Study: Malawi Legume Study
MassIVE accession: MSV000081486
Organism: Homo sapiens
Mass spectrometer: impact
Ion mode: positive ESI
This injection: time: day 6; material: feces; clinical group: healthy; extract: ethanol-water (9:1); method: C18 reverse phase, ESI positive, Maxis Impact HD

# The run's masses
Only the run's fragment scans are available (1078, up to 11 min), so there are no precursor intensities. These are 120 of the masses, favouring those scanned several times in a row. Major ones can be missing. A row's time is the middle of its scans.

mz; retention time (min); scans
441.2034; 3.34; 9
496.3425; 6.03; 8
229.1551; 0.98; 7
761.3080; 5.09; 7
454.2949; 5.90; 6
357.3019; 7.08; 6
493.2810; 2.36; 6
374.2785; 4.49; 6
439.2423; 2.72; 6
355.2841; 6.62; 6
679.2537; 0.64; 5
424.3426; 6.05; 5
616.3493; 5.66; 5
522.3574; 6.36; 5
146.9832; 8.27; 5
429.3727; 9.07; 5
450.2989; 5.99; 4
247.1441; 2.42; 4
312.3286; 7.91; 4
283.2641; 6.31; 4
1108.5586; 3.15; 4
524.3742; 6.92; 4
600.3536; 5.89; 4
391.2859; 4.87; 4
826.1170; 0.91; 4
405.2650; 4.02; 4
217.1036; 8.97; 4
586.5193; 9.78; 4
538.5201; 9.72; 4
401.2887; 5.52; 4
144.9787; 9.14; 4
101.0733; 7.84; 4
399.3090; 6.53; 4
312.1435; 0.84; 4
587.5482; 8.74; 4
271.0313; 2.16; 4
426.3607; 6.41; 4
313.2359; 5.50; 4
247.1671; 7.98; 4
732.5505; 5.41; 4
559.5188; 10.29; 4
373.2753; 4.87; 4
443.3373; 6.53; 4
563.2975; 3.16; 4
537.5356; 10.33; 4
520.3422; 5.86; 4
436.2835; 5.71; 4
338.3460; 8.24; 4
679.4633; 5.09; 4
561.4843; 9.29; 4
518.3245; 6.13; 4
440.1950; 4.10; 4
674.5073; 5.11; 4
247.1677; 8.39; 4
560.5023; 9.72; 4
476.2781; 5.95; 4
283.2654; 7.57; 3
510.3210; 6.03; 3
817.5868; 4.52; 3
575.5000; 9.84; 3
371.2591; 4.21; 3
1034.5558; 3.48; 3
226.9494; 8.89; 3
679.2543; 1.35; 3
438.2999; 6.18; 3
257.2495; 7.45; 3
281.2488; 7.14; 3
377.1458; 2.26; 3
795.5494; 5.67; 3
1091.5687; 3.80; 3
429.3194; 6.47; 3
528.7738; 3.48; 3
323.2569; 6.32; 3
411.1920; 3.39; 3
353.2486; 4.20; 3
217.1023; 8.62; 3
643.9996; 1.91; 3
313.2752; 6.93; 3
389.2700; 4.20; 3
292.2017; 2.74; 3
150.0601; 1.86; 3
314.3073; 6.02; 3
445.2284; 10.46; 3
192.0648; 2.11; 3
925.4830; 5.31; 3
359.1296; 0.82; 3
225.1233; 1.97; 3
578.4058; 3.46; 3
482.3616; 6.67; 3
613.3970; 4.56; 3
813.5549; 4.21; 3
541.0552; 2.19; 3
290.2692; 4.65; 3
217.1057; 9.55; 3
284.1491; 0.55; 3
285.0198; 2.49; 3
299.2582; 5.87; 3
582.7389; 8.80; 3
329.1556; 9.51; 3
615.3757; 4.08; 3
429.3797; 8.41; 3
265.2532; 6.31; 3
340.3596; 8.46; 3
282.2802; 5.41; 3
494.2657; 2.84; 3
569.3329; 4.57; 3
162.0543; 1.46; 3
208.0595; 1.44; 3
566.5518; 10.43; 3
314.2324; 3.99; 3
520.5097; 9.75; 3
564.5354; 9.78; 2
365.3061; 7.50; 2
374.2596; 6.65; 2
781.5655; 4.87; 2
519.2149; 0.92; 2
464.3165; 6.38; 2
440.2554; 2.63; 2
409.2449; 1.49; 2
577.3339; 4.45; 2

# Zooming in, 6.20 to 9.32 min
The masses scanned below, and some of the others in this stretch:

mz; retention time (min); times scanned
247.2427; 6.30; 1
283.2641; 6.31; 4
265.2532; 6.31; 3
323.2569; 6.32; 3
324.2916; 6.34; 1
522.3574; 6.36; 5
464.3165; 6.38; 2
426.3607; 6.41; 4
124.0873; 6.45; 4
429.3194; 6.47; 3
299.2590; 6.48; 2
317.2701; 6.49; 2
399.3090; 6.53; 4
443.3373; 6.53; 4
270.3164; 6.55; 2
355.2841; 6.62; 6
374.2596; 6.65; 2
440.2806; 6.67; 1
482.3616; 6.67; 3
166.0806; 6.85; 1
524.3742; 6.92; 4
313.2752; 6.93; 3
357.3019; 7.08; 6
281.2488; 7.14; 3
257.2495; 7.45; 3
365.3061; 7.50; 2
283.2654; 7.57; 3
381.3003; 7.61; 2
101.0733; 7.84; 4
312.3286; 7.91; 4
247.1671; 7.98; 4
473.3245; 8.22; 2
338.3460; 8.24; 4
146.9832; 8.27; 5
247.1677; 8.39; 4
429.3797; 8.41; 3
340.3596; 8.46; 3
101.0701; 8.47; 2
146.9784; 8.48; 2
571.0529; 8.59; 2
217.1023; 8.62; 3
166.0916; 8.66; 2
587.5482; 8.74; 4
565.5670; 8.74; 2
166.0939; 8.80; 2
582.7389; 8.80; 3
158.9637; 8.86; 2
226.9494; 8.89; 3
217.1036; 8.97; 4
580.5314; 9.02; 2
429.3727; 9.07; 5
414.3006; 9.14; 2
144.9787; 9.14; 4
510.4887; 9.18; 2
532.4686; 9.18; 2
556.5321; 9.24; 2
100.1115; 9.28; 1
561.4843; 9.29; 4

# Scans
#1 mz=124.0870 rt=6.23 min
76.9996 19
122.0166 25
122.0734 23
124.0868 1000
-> Tentative composition C6H10N3+.

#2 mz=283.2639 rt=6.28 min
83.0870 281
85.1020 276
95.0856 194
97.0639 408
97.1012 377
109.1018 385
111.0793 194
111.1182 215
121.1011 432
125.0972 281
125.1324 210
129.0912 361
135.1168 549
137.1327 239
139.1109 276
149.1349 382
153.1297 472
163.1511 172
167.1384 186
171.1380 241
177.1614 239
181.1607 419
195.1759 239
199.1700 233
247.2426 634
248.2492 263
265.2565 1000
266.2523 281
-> The ion is C18H35O2+. (p = 1.00). Likely class: Fatty Acyls.
Assigned peaks:
85.1020 C6H13+
95.0856 C7H11+
97.0639 C6H9O+
97.1012 C7H13+
109.1018 C8H13+
111.1182 C8H15+
121.1011 C9H13+
125.0972 C8H13O+
125.1324 C9H17+
129.0912 C7H13O2+
135.1168 C10H15+
137.1327 C10H17+
139.1109 C9H15O+
171.1380 C10H19O2+
195.1759 C13H23O+ loss of C5H12O
199.1700 C12H23O2+ loss of C6H12
247.2426 C18H31+ loss of 2 H2O

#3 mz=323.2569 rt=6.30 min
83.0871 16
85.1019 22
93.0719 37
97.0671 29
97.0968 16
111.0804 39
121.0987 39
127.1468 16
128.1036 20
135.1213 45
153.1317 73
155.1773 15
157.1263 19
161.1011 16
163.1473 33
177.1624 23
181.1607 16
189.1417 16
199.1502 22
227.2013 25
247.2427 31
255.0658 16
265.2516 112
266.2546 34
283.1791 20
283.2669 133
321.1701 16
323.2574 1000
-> Tentative composition C20H35O3+. This scan alone may not settle the call.

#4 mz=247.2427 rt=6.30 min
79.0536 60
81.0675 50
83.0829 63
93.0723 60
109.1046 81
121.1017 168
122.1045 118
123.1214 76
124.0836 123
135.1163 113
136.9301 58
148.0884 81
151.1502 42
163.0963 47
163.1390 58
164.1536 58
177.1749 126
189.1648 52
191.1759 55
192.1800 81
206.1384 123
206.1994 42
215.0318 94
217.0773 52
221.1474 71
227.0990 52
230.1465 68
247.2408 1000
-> Tentative composition C18H31+.

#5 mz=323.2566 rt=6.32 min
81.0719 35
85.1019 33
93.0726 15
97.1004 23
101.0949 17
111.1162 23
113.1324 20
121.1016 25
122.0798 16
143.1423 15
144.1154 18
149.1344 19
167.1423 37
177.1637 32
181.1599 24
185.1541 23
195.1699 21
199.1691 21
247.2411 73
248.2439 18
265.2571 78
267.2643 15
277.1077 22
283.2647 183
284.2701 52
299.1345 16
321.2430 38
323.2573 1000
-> Tentative composition C20H35O3+. This scan alone may not settle the call. (p = 0.76).
Chance of each structure for C20H34O3 [M+H]+:
oxiren-2-yl (Z)-octadec-9-enoate, CCCCCCCCC=CCCCCCCCC(=O)OC1=CO1 0.17
3-[(E)-hexadec-1-enyl]oxolane-2,5-dione, CCCCCCCCCCCCCCC=CC1CC(=O)OC1=O 0.08
none of these 0.75
Assigned peaks:
85.1019 C6H13+
97.1004 C7H13+
111.1162 C8H15+
113.1324 C8H17+
121.1016 C9H13+
143.1423 C9H19O+
167.1423 C11H19O+
177.1637 C13H21+
181.1599 C12H21O+
185.1541 C11H21O2+
199.1691 C12H23O2+
247.2411 C18H31+ loss of C2H4O3
323.2573 C20H35O3+ (precursor)

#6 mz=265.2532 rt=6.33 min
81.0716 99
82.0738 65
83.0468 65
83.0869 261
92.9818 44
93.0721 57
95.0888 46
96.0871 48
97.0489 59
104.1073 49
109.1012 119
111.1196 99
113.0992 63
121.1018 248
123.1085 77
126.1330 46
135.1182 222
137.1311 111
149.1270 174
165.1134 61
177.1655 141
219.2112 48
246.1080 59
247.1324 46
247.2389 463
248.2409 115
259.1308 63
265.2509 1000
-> The ion is C18H33O+.

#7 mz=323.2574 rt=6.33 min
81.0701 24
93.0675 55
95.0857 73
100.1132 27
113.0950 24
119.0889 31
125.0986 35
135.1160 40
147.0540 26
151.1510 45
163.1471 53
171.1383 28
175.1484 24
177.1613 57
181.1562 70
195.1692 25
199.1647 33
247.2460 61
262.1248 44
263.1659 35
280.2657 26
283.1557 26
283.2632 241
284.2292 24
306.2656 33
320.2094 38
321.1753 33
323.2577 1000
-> The ion is C20H35O3+. This scan alone may not settle the call.

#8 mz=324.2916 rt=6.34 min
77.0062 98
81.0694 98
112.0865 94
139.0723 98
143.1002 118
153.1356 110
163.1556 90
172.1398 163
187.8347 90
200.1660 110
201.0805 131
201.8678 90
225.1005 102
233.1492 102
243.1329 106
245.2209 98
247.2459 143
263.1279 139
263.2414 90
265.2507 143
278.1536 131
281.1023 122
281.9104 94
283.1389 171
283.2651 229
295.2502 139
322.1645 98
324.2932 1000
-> The ion is C20H38NO2+.

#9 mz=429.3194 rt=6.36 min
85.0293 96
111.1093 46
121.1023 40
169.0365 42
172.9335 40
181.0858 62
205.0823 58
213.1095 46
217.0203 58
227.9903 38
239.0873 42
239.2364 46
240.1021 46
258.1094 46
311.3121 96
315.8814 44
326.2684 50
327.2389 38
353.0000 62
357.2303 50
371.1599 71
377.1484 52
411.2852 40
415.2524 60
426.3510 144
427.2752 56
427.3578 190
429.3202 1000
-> Fragments with one fitting formula: 121.1023 C9H13+, 85.0293 C4H5O2+. Formula: undetermined. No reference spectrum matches.

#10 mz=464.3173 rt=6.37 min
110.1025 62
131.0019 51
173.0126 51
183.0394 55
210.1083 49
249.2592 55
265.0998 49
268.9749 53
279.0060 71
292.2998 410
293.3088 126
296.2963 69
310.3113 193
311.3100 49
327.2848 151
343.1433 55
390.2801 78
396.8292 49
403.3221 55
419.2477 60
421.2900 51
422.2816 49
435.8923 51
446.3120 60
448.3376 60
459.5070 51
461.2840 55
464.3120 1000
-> The ion is C23H47NO6P+. This scan alone may not settle the call.

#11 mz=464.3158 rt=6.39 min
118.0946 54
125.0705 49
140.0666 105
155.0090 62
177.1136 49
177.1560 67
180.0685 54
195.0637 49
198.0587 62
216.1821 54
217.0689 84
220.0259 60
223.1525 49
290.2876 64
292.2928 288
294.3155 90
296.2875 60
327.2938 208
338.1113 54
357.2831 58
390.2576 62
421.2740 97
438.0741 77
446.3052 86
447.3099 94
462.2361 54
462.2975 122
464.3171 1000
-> Tentative composition C23H47NO6P+. This scan alone may not settle the call.

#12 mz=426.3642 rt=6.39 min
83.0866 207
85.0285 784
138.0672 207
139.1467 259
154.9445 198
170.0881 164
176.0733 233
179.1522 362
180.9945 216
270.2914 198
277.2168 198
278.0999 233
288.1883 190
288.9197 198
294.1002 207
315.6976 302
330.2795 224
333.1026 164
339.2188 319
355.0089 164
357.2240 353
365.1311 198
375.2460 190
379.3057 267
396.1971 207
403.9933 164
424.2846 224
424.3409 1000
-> Fragments with one fitting formula: 85.0285 C4H5O2+, 83.0866 C6H11+. Formula: undetermined. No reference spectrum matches.

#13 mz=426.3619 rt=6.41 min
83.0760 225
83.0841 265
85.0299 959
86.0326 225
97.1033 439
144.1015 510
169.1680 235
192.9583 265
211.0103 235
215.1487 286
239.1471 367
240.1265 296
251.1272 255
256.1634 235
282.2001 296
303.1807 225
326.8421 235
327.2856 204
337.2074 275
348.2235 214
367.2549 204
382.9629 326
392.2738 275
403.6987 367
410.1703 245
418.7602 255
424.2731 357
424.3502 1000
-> The ion is C25H48NO4+. This scan alone may not settle the call.

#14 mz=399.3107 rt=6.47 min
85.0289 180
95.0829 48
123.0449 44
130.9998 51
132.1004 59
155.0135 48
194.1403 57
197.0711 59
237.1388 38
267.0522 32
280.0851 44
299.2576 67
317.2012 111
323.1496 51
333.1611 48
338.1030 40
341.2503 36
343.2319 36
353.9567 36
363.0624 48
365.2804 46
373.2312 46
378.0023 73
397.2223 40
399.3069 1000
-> Tentative composition C21H44NaO5+. Another ion of the same compound would help confirm this.

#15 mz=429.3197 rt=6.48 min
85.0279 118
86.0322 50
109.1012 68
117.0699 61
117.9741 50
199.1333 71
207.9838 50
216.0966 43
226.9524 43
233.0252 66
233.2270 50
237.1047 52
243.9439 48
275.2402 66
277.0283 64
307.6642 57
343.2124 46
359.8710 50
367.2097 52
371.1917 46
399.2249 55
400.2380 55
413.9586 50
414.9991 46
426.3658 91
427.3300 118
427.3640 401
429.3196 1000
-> Fragments with one fitting formula: 117.0699 C9H9+, 109.1012 C8H13+. Formula: undetermined. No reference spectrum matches.

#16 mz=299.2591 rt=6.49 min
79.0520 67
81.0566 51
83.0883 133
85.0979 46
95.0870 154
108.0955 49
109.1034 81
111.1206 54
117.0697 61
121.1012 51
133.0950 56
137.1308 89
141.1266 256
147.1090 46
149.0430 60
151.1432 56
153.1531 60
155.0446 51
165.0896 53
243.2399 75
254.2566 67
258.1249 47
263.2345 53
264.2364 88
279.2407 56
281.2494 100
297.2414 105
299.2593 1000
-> The ion is C18H35O3+.

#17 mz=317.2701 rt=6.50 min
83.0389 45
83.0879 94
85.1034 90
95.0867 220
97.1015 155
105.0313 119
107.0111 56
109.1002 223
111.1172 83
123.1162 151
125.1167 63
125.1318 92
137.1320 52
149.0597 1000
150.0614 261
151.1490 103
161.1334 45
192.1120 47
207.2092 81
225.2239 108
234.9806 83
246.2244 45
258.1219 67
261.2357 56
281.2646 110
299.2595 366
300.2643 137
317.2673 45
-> The ion is C18H37O4+.

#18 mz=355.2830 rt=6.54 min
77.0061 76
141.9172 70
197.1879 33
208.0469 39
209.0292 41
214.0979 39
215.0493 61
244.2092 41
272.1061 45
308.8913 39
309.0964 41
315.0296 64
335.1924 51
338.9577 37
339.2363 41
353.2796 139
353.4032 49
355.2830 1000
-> Tentative composition C21H39O4+. This scan alone may not settle the call.

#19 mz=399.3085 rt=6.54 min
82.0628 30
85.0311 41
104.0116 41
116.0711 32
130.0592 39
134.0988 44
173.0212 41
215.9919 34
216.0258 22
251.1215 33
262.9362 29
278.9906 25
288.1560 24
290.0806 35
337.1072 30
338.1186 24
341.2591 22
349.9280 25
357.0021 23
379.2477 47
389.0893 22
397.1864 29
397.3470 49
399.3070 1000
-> Tentative composition C21H44NaO5+. Another ion of the same compound would help confirm this.

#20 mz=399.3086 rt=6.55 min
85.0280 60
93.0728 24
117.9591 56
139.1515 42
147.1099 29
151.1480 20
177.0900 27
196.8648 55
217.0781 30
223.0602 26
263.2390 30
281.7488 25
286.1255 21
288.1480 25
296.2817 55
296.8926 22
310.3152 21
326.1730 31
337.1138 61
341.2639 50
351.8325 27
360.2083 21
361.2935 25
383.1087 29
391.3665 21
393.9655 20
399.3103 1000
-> Tentative composition C21H44NaO5+. Another ion of the same compound would help confirm this.

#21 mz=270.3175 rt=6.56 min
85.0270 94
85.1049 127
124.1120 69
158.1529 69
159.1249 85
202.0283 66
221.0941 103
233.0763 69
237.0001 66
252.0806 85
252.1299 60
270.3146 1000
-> Tentative composition C18H40N+.

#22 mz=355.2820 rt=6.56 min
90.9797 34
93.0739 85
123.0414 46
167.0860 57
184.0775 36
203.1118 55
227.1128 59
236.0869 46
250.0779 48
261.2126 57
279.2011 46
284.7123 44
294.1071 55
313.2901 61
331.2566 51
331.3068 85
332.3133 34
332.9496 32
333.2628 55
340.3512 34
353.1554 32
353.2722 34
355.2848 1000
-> Tentative composition C19H40NaO4+. Another ion of the same compound would help confirm this.

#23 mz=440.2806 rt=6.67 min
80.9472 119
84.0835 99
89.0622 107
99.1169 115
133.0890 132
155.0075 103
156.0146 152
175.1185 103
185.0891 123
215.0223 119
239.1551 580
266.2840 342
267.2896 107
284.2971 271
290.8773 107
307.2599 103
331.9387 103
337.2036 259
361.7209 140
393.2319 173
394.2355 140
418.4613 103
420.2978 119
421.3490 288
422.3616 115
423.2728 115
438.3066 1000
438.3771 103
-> Losses from the precursor: C2H6O to 394.2355. Fragments with one fitting formula: 99.1169 C7H15+. Formula: undetermined. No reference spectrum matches.

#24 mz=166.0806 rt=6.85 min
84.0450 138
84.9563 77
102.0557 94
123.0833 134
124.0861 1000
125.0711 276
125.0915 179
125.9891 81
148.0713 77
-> Formula: undetermined. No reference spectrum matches.

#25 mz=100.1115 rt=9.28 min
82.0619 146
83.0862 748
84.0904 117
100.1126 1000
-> Tentative composition C6H14N+. (p = 0.72).
Assigned peaks:
83.0862 C6H11+ loss of NH3
100.1126 C6H14N+ (precursor)

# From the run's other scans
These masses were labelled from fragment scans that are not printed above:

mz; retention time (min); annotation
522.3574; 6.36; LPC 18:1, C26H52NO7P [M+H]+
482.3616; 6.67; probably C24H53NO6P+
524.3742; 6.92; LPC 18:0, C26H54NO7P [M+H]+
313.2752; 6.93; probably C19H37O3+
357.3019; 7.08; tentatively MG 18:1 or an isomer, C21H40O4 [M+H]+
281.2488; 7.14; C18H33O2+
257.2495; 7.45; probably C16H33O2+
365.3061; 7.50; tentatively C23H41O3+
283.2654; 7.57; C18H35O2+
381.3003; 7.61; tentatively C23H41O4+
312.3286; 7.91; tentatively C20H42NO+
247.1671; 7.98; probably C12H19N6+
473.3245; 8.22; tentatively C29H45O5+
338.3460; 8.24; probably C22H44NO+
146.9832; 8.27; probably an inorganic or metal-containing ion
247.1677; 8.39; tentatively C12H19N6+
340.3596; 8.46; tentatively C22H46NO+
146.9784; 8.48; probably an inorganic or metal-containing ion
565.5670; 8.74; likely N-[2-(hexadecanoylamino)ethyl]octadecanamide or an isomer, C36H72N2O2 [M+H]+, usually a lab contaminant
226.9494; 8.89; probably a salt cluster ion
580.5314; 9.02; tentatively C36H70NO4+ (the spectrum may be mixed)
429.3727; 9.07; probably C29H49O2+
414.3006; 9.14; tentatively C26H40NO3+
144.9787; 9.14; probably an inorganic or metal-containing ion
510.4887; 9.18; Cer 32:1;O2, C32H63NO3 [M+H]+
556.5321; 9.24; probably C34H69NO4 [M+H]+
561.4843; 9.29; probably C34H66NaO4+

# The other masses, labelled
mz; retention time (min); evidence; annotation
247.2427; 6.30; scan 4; tentatively C18H31+
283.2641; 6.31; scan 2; C18H35O2+
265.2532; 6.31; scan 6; probably C18H33O+
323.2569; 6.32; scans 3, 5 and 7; tentatively C20H35O3+
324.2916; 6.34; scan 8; probably C20H38NO2+
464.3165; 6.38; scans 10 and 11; probably C23H47NO6P+
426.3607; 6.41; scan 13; probably C25H48NO4+
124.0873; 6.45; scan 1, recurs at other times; tentatively C6H10N3+ (perhaps background, or a peak's tail)
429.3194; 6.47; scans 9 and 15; unknown
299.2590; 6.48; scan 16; probably C18H35O3+
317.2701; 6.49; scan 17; probably C18H37O4+
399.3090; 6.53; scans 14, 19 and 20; tentatively C21H44NaO5+
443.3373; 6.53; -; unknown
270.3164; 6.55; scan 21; tentatively C18H40N+
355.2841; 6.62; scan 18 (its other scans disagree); tentatively C21H39O4+
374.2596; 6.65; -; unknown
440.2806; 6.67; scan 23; unknown
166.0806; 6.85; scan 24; unknown
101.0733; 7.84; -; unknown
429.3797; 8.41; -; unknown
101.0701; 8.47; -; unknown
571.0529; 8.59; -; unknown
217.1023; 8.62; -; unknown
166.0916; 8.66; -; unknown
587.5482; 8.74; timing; probably [M+Na]+ of the molecule that gives 565.5670 (likely N-[2-(hexadecanoylamino)ethyl]octadecanamide or an isomer), usually a lab contaminant
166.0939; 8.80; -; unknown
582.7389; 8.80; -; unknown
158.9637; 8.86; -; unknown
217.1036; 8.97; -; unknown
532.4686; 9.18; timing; probably [M+Na]+ of the molecule that gives 510.4887 (Cer 32:1;O2)
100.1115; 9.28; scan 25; tentatively C6H14N+

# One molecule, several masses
- At 8.74 min, 2 masses probably come from one molecule, likely N-[2-(hexadecanoylamino)ethyl]octadecanamide or an isomer (C36H72N2O2), usually a lab contaminant: 565.5670 [M+H]+ and 587.5482 [M+Na]+.
- At 9.18 min, 2 masses probably come from one molecule, Cer 32:1;O2 (C32H63NO3): 510.4887 [M+H]+ and 532.4686 [M+Na]+.